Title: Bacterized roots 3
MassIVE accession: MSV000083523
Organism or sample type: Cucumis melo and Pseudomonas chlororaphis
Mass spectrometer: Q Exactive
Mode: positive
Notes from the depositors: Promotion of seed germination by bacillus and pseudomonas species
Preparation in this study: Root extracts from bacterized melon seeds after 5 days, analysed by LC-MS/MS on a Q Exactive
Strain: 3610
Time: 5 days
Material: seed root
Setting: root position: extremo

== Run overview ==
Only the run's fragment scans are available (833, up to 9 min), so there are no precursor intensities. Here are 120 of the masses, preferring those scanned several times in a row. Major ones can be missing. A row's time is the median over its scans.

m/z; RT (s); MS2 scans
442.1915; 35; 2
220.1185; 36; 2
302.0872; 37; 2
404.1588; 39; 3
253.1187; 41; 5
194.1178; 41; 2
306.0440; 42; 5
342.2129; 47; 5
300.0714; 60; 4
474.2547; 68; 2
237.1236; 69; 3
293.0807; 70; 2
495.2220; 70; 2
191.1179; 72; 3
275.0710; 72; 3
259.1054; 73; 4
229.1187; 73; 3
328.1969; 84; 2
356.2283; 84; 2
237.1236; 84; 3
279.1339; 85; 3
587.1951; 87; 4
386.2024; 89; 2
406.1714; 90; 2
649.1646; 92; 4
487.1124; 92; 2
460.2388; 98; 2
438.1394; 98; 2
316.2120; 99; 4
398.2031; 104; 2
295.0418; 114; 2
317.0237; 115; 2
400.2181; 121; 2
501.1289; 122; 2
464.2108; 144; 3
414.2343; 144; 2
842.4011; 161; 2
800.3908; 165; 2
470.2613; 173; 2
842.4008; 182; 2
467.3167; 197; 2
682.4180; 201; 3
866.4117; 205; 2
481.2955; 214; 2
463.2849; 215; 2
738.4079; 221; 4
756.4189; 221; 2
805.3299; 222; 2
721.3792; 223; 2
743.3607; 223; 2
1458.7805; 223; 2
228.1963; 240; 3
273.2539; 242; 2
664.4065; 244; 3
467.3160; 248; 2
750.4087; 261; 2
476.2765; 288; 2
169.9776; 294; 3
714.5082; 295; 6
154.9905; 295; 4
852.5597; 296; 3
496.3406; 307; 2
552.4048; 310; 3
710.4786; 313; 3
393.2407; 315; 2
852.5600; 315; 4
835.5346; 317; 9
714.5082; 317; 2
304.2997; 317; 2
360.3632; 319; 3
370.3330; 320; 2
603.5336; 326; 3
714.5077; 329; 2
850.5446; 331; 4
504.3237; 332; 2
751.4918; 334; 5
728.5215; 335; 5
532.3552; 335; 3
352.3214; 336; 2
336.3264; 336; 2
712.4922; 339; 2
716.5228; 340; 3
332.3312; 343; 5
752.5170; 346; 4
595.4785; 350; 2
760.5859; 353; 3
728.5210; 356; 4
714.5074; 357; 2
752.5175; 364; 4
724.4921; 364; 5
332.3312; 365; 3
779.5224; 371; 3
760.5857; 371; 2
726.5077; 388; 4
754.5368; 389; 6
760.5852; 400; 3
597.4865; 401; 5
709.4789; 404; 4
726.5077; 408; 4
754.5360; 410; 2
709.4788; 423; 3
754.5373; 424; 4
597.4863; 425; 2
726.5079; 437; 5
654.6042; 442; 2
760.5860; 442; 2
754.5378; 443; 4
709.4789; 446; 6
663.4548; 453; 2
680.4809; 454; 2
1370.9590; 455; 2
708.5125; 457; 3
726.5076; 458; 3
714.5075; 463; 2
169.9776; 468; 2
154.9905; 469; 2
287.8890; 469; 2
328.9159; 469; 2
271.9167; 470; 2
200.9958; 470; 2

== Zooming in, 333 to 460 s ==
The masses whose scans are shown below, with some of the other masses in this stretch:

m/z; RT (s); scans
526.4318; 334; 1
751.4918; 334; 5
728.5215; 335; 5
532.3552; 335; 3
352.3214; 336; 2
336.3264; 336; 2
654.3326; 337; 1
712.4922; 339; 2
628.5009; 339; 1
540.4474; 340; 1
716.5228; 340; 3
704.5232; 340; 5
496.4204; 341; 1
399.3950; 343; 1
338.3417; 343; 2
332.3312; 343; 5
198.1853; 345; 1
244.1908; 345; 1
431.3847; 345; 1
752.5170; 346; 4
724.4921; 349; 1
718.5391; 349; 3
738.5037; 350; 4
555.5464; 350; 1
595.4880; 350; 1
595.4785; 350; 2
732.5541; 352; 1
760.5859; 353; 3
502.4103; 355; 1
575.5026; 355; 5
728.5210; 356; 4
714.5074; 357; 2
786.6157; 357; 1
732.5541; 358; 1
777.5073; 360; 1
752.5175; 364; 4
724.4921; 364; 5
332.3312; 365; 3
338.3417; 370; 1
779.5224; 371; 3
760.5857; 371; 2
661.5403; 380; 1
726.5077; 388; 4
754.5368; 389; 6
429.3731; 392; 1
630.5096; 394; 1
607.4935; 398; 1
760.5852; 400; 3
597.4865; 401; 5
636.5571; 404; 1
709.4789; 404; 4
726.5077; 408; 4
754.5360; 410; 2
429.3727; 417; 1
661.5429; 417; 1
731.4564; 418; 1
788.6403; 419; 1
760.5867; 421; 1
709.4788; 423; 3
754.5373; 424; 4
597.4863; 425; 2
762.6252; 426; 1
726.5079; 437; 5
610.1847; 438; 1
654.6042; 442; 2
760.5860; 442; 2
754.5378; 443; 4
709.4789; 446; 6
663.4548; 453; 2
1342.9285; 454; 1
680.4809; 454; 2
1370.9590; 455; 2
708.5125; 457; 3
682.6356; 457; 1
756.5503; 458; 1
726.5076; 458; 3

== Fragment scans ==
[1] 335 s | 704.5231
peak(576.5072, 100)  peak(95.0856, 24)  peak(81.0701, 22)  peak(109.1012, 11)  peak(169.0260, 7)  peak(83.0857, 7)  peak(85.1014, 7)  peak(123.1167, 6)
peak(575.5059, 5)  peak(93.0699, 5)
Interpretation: Tentative composition C38H75NO8P+.

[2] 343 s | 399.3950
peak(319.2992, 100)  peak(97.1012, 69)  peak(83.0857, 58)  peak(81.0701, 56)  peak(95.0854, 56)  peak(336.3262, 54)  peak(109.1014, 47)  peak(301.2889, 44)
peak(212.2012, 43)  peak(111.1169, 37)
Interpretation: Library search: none. Candidate ion formulas, none certain: C24H51N2O2+ 0.49. Fragments with one fitting formula: 111.1169 C8H15+, 109.1014 C8H13+, 97.1012 C7H13+, 95.0854 C7H11+, 83.0857 C6H11+, 81.0701 C6H9+.

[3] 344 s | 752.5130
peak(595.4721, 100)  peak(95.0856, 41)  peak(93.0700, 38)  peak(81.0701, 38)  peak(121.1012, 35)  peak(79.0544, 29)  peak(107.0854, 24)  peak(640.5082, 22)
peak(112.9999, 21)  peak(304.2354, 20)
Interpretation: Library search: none. No formula scored well. Fragments with one fitting formula: 121.1012 C9H13+, 107.0854 C8H11+, 95.0856 C7H11+, 93.0700 C7H9+, 81.0701 C6H9+, 79.0544 C6H7+.

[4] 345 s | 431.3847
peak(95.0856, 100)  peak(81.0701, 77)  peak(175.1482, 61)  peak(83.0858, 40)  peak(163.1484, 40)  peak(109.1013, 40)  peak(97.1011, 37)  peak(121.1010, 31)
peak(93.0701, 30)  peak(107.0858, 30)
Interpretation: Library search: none. Candidate ion formulas, none certain: C24H51N2O4+ 0.70. Under C24H51N2O4+: assigned product ions: 175.1482 C13H19+, 163.1484 C12H19+, 121.1010 C9H13+, 109.1013 C8H13+, 107.0858 C8H11+, 97.1011 C7H13+, 95.0856 C7H11+, 93.0701 C7H9+, 83.0858 C6H11+, 81.0701 C6H9+.

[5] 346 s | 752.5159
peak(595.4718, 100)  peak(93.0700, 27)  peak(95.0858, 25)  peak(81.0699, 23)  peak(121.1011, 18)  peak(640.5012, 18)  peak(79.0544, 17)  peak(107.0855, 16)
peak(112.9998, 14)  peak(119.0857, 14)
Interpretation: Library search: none. No formula scored well. Fragments with one fitting formula: 121.1011 C9H13+, 119.0857 C9H11+, 107.0855 C8H11+, 95.0858 C7H11+, 93.0700 C7H9+, 81.0699 C6H9+, 79.0544 C6H7+.

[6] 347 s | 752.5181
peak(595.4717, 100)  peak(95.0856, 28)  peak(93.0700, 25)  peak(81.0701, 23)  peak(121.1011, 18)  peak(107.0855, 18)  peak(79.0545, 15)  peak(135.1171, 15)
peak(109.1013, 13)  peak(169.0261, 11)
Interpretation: Tentative composition C40H76NNaO8P+. Another ion of the same compound would help confirm this. Estimated probability 0.59.
Assigned peaks:
135.1171 C10H15+
121.1011 C9H13+
109.1013 C8H13+
107.0855 C8H11+
95.0856 C7H11+
93.0700 C7H9+
81.0701 C6H9+
79.0545 C6H7+

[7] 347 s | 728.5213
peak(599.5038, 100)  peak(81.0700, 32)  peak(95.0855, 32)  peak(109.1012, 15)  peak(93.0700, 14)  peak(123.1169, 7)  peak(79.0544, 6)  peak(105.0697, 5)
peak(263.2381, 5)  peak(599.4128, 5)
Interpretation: Likely CCCCCC=CCC=CCCCCCCCC(=O)OCC(COP(=O)(O)OC)OC(=O)CCCCCCCC=CCC=CCCCCC or a close isomer (C40H71O8P, [M+NH4]+). Estimated probability 0.72.
Assigned peaks:
599.5038 C39H67O4+
263.2381 C18H31O+
123.1169 C9H15+
109.1012 C8H13+
105.0697 C8H9+
95.0855 C7H11+
93.0700 C7H9+
81.0700 C6H9+
79.0544 C6H7+

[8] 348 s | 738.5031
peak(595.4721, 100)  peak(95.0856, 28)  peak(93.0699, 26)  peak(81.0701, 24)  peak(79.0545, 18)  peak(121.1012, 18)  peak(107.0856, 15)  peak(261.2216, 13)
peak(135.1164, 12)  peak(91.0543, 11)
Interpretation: Tentative composition C39H74NNaO8P+. Another ion of the same compound would help confirm this. Estimated probability 0.84.
Assigned peaks:
261.2216 C18H29O+
135.1164 C10H15+
121.1012 C9H13+
107.0856 C8H11+
95.0856 C7H11+
93.0699 C7H9+
91.0543 C7H7+
81.0701 C6H9+
79.0545 C6H7+

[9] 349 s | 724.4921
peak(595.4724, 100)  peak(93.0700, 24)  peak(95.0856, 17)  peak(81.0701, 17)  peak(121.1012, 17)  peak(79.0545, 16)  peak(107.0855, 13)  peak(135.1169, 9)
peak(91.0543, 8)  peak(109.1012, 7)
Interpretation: Tentative composition C40H71NO8P+. Estimated probability 0.86.
Assigned peaks:
135.1169 C10H15+
121.1012 C9H13+
109.1012 C8H13+
107.0855 C8H11+
95.0856 C7H11+
93.0700 C7H9+
91.0543 C7H7+
81.0701 C6H9+
79.0545 C6H7+

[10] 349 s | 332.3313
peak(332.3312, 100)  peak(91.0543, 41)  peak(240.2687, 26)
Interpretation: Tentatively Benzyl-dimethyl-tetradecylammonium, CCCCCCCCCCCCCC[N+](C)(C)Cc1ccccc1 or a related isomer (C23H42N, [M]+). Estimated probability 0.63.
Assigned peaks:
332.3312 C23H42N+ (precursor)
240.2687 C16H34N+ (loss of C7H8)
91.0543 C7H7+

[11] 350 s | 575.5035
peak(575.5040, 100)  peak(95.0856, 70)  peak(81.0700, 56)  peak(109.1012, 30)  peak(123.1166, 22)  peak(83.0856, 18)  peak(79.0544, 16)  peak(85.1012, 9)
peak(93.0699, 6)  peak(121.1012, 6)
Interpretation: Tentative composition C37H67O4+. The call may need more than this one scan. Estimated probability 0.73.
Assigned peaks:
575.5040 C37H67O4+ (precursor)
123.1166 C9H15+
121.1012 C9H13+
109.1012 C8H13+
95.0856 C7H11+
93.0699 C7H9+
85.1012 C6H13+
83.0856 C6H11+
81.0700 C6H9+
79.0544 C6H7+

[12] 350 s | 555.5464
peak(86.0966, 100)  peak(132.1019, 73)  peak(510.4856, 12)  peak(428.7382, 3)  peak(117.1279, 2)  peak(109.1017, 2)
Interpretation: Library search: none. Candidate ion formulas, none certain: C34H71N2O3+ 0.83. Top candidate: [M+H]+ of C34H70N2O3. Under C34H71N2O3+: assigned ions: 132.1019 C6H14NO2+, 86.0966 C5H12N+.

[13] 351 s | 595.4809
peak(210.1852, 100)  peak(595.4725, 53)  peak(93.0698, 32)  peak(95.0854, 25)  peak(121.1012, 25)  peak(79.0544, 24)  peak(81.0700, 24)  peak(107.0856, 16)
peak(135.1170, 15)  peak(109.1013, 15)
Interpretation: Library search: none. Candidate ion formulas, none certain: C33H63N4O5+ 0.13. Fragments with one fitting formula: 135.1170 C10H15+, 121.1012 C9H13+, 109.1013 C8H13+, 107.0856 C8H11+, 95.0854 C7H11+, 93.0698 C7H9+, 81.0700 C6H9+, 79.0544 C6H7+.

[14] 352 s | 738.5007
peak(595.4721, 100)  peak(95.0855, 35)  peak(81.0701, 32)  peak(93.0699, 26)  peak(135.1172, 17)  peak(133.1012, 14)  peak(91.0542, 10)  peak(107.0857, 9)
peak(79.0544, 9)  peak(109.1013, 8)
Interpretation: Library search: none. No formula scored well. Fragments with one fitting formula: 135.1172 C10H15+, 133.1012 C10H13+, 109.1013 C8H13+, 107.0857 C8H11+, 95.0855 C7H11+, 93.0699 C7H9+, 91.0542 C7H7+, 81.0701 C6H9+, 79.0544 C6H7+.

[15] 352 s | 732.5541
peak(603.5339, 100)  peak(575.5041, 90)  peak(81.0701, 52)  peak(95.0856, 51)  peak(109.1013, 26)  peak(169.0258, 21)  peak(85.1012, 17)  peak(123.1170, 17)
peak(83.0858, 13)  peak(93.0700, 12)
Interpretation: Ion C40H79NO8P+, likely [M+NH4]+ of C40H75O8P; structure open. Estimated probability 0.98.
Assigned peaks:
603.5339 C39H71O4+
575.5041 C37H67O4+
169.0258 C4H10O5P+
123.1170 C9H15+
109.1013 C8H13+
95.0856 C7H11+
93.0700 C7H9+
85.1012 C6H13+
83.0858 C6H11+
81.0701 C6H9+

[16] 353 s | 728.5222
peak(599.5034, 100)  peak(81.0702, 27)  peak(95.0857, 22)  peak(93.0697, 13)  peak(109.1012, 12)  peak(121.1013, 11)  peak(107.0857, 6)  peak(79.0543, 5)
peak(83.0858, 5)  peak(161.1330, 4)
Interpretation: Likely CCCCCC=CCC=CCCCCCCCC(=O)OCC(COP(=O)(O)OC)OC(=O)CCCCCCCC=CCC=CCCCCC or a close isomer (C40H71O8P, [M+NH4]+). Estimated probability 0.73.
Assigned peaks:
599.5034 C39H67O4+
161.1330 C12H17+
121.1013 C9H13+
109.1012 C8H13+
107.0857 C8H11+
95.0857 C7H11+
93.0697 C7H9+
83.0858 C6H11+
81.0702 C6H9+
79.0543 C6H7+

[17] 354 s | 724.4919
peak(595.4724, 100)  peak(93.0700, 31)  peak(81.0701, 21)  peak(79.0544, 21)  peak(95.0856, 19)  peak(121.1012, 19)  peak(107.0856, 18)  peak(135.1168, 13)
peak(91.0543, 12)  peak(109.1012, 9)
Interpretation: Tentative composition C40H71NO8P+. Estimated probability 0.86.
Assigned peaks:
135.1168 C10H15+
121.1012 C9H13+
109.1012 C8H13+
107.0856 C8H11+
95.0856 C7H11+
93.0700 C7H9+
91.0543 C7H7+
81.0701 C6H9+
79.0544 C6H7+

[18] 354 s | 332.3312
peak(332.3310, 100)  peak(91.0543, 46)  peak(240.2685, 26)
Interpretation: Tentatively Benzyl-dimethyl-tetradecylammonium, CCCCCCCCCCCCCC[N+](C)(C)Cc1ccccc1 or a related isomer (C23H42N, [M]+). Estimated probability 0.63.
Assigned peaks:
332.3310 C23H42N+ (precursor)
240.2685 C16H34N+ (loss of C7H8)
91.0543 C7H7+

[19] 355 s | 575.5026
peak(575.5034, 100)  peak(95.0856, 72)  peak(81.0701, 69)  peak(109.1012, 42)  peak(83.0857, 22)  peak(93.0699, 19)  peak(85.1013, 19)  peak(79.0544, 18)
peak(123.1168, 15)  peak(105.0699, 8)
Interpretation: Tentative composition C37H67O4+. The call may need more than this one scan. Estimated probability 0.66.
Assigned peaks:
575.5034 C37H67O4+ (precursor)
123.1168 C9H15+
109.1012 C8H13+
105.0699 C8H9+
95.0856 C7H11+
93.0699 C7H9+
85.1013 C6H13+
83.0857 C6H11+
81.0701 C6H9+
79.0544 C6H7+

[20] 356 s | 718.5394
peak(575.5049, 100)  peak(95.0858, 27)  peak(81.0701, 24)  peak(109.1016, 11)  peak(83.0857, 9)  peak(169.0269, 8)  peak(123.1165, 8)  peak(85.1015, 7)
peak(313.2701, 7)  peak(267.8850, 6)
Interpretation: Tentatively 1-palmitoyl-2-linoleoyl-glycero-3-phosphoethanol, CCCCCC=CCC=CCCCCCCCC(=O)OC(COC(=O)CCCCCCCCCCCCCCC)COP(=O)(O)OCC or a related isomer (C39H73O8P, [M+NH4]+). Estimated probability 0.65.
Assigned peaks:
575.5049 C37H67O4+
169.0269 C4H10O5P+
123.1165 C9H15+
109.1016 C8H13+
95.0858 C7H11+
85.1015 C6H13+
83.0857 C6H11+
81.0701 C6H9+

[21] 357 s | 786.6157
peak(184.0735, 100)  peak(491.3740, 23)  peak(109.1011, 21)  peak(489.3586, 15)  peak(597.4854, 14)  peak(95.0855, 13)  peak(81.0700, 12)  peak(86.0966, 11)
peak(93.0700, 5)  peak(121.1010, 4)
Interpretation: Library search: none. No formula scored well. Fragments with one fitting formula: 109.1011 C8H13+, 95.0855 C7H11+, 93.0700 C7H9+, 86.0966 C5H12N+, 81.0700 C6H9+.

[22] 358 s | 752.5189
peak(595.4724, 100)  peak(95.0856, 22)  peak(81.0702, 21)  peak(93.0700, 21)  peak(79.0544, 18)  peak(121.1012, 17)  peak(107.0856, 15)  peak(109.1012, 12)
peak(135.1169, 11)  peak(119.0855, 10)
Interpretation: Tentatively CCC=CCC=CCC=CCC=CCCCCC(=O)OC(COC(=O)CCCCCCCC=CCC=CCCCCCC)COP(=O)(O)OCC or a related isomer (C42H71O8P, [M+NH4]+). Estimated probability 0.52.
Assigned peaks:
135.1169 C10H15+
121.1012 C9H13+
119.0855 C9H11+
109.1012 C8H13+
107.0856 C8H11+
95.0856 C7H11+
93.0700 C7H9+
81.0702 C6H9+
79.0544 C6H7+

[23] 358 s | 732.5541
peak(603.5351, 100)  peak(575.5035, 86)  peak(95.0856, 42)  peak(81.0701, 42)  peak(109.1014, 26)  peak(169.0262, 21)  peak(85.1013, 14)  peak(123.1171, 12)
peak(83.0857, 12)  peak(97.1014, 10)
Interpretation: Ion C40H79NO8P+, likely [M+NH4]+ of C40H75O8P; structure open. Estimated probability 0.98.
Assigned peaks:
603.5351 C39H71O4+
575.5035 C37H67O4+
169.0262 C4H10O5P+
123.1171 C9H15+
109.1014 C8H13+
97.1014 C7H13+
95.0856 C7H11+
85.1013 C6H13+
83.0857 C6H11+
81.0701 C6H9+

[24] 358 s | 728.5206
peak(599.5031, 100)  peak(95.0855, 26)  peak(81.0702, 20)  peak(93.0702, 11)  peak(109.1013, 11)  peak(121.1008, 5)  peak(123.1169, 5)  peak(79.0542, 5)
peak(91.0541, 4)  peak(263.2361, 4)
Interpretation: Likely CCCCCC=CCC=CCCCCCCCC(=O)OCC(COP(=O)(O)OC)OC(=O)CCCCCCCC=CCC=CCCCCC or a close isomer (C40H71O8P, [M+NH4]+). Estimated probability 0.73. Class: Glycerophospholipids.
Assigned peaks:
599.5031 C39H67O4+
263.2361 C18H31O+
123.1169 C9H15+
121.1008 C9H13+
109.1013 C8H13+
95.0855 C7H11+
93.0702 C7H9+
91.0541 C7H7+
81.0702 C6H9+
79.0542 C6H7+

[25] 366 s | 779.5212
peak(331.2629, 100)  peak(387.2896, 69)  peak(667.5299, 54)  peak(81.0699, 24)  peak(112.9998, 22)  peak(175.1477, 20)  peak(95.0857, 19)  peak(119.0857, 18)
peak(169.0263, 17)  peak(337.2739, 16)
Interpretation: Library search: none. No formula scored well. Fragments with one fitting formula: 119.0857 C9H11+, 95.0857 C7H11+, 81.0699 C6H9+.

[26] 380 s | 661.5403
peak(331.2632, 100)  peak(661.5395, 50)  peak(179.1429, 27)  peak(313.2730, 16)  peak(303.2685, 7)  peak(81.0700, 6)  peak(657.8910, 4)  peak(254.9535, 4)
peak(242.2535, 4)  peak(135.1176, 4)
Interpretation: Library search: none. Candidate ion formulas, none certain: C41H73O6+ 0.87. Top candidate: [M+H]+ of C41H72O6. Under C41H73O6+: peaks explained: 331.2632 C22H35O2+, 313.2730 C19H37O3+, 303.2685 C21H35O+, 179.1429 C12H19O+, 81.0700 C6H9+.

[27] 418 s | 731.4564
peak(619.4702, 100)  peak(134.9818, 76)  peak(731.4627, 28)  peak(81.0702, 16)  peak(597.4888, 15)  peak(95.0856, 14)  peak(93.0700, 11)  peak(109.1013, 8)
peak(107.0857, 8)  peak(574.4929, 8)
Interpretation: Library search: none. No formula scored well. Fragments with one fitting formula: 109.1013 C8H13+, 107.0857 C8H11+, 95.0856 C7H11+, 93.0700 C7H9+, 81.0702 C6H9+.

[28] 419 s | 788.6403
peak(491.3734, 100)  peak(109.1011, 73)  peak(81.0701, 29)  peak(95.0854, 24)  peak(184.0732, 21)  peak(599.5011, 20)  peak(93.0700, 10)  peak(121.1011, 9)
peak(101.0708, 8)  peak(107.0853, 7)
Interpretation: Ion C48H86NO7+, likely [M+NH4]+ of C48H82O7; structure open. Estimated probability 0.96.
Assigned peaks:
491.3734 C30H51O5+
121.1011 C9H13+
109.1011 C8H13+
107.0853 C8H11+
95.0854 C7H11+
93.0700 C7H9+
81.0701 C6H9+

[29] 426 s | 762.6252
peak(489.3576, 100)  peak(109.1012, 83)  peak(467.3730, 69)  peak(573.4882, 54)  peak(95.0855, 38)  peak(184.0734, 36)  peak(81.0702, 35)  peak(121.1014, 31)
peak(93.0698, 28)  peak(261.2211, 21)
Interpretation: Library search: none. No formula scored well. Fragments with one fitting formula: 121.1014 C9H13+, 109.1012 C8H13+, 95.0855 C7H11+, 93.0698 C7H9+, 81.0702 C6H9+.

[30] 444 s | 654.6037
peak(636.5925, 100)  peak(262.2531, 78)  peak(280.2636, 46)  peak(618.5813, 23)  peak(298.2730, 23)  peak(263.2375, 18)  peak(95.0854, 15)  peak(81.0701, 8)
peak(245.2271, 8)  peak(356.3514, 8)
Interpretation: A weak lead: Cer 40:1;O4, C40H79NO5, [M+H]+. Estimated probability 0.65.
Assigned peaks:
636.5925 C40H78NO4+ (loss of H2O)
618.5813 C40H76NO3+ (loss of 2 H2O)
356.3514 C22H46NO2+
280.2636 C18H34NO+
263.2375 C18H31O+
262.2531 C18H32N+
245.2271 C18H29+
95.0854 C7H11+
81.0701 C6H9+

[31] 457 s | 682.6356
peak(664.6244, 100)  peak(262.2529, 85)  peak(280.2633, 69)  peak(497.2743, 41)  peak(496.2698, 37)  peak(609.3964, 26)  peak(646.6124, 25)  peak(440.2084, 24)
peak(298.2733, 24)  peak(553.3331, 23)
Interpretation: Ion C42H84NO5+, likely [M+H]+ of C42H83NO5; structure open. Estimated probability 0.93.
Assigned peaks:
664.6244 C42H82NO4+ (loss of H2O)
646.6124 C42H80NO3+ (loss of 2 H2O)
298.2733 C18H36NO2+
280.2633 C18H34NO+
262.2529 C18H32N+

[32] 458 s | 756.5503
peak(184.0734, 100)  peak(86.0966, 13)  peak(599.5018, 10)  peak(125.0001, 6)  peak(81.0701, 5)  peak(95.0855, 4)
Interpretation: Ion C42H79NO8P+, likely [M+H]+ of C42H78NO8P; structure open. Estimated probability 0.95.
Assigned peaks:
599.5018 C39H67O4+
184.0734 C5H15NO4P+
125.0001 C2H6O4P+
95.0855 C7H11+
86.0966 C5H12N+
81.0701 C6H9+

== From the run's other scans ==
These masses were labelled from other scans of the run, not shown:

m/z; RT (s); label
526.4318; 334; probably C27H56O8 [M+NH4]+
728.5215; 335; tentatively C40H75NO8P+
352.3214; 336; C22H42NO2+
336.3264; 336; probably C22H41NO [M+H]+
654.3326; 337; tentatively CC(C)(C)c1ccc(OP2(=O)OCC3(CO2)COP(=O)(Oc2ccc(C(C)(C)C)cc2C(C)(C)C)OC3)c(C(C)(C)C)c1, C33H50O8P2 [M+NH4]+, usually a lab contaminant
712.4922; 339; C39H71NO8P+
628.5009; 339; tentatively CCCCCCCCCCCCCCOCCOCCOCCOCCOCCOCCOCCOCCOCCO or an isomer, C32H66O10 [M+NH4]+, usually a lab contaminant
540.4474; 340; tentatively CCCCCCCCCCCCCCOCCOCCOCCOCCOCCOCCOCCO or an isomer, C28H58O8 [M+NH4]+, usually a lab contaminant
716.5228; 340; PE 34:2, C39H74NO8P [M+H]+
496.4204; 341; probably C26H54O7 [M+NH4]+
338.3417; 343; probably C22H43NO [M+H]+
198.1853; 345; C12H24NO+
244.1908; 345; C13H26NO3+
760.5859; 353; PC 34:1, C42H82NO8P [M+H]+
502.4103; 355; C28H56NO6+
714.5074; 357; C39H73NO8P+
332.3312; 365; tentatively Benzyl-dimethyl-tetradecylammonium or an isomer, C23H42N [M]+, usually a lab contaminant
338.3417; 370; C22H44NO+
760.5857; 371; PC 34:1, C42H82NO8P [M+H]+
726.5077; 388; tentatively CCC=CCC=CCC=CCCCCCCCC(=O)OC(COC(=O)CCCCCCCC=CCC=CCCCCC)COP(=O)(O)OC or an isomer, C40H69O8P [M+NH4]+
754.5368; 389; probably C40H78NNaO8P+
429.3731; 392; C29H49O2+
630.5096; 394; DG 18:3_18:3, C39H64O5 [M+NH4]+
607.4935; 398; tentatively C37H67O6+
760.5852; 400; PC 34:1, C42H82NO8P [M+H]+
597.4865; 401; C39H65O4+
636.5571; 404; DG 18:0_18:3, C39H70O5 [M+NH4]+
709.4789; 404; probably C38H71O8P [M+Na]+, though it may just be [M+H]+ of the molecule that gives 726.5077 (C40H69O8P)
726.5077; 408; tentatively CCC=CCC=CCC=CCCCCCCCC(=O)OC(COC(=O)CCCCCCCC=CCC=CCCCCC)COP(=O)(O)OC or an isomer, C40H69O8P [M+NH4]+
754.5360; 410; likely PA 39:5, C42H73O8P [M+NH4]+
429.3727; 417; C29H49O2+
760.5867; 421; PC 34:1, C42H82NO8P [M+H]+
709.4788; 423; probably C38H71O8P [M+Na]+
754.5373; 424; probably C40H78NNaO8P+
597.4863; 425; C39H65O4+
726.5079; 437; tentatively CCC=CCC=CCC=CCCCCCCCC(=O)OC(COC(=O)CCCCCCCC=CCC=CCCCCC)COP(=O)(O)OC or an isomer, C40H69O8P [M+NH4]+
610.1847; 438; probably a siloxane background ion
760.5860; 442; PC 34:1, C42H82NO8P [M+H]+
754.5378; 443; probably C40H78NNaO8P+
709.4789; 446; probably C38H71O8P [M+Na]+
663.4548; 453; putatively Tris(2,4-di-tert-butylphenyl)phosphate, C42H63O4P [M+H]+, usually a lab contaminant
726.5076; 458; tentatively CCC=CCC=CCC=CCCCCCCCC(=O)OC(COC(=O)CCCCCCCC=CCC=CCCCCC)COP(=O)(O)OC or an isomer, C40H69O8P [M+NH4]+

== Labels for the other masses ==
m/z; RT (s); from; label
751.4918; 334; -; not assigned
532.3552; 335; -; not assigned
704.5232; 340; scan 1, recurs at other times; tentatively C38H75NO8P+ (perhaps background, or a peak's tail)
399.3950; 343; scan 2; not assigned
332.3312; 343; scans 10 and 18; tentatively Benzyl-dimethyl-tetradecylammonium or an isomer, C23H42N [M]+, usually a lab contaminant
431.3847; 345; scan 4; not assigned
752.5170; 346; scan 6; tentatively C40H76NNaO8P+
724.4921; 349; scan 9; tentatively C40H71NO8P+
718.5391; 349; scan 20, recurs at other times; tentatively 1-palmitoyl-2-linoleoyl-glycero-3-phosphoethanol or an isomer, C39H73O8P [M+NH4]+ (perhaps background, or a peak's tail)
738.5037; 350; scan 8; tentatively C39H74NNaO8P+
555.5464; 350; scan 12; not assigned
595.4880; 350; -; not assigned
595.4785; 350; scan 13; not assigned
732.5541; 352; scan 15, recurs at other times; probably C40H75O8P [M+NH4]+ (perhaps background, or a peak's tail)
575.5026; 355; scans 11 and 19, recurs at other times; tentatively C37H67O4+ (perhaps background, or a peak's tail)
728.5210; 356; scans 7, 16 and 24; likely CCCCCC=CCC=CCCCCCCCC(=O)OCC(COP(=O)(O)OC)OC(=O)CCCCCCCC=CCC=CCCCCC or an isomer, C40H71O8P [M+NH4]+
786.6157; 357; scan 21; not assigned
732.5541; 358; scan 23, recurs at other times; probably C40H75O8P [M+NH4]+ (perhaps background, or a peak's tail)
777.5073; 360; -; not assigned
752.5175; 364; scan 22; tentatively CCC=CCC=CCC=CCC=CCCCCC(=O)OC(COC(=O)CCCCCCCC=CCC=CCCCCCC)COP(=O)(O)OCC or an isomer, C42H71O8P [M+NH4]+
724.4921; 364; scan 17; tentatively C40H71NO8P+
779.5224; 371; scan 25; not assigned
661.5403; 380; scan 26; not assigned
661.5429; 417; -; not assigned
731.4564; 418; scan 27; not assigned
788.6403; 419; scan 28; probably C48H82O7 [M+NH4]+
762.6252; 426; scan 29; not assigned
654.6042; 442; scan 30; tentatively Cer 40:1;O4, C40H79NO5 [M+H]+
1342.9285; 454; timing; probably [2M+NH4]+ of the molecule that gives 663.4548 (putatively Tris(2,4-di-tert-butylphenyl)phosphate), usually a lab contaminant
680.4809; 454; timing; probably [M+NH4]+ of the molecule that gives 663.4548 (putatively Tris(2,4-di-tert-butylphenyl)phosphate), usually a lab contaminant
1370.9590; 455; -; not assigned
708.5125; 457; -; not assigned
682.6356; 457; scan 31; probably C42H83NO5 [M+H]+
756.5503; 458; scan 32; probably C42H78NO8P [M+H]+

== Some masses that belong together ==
- At 453 s, 3 masses probably come from one molecule, putatively Tris(2,4-di-tert-butylphenyl)phosphate (C42H63O4P), usually a lab contaminant: 663.4548 [M+H]+, 680.4809 [M+NH4]+ and 1342.9285 [2M+NH4]+.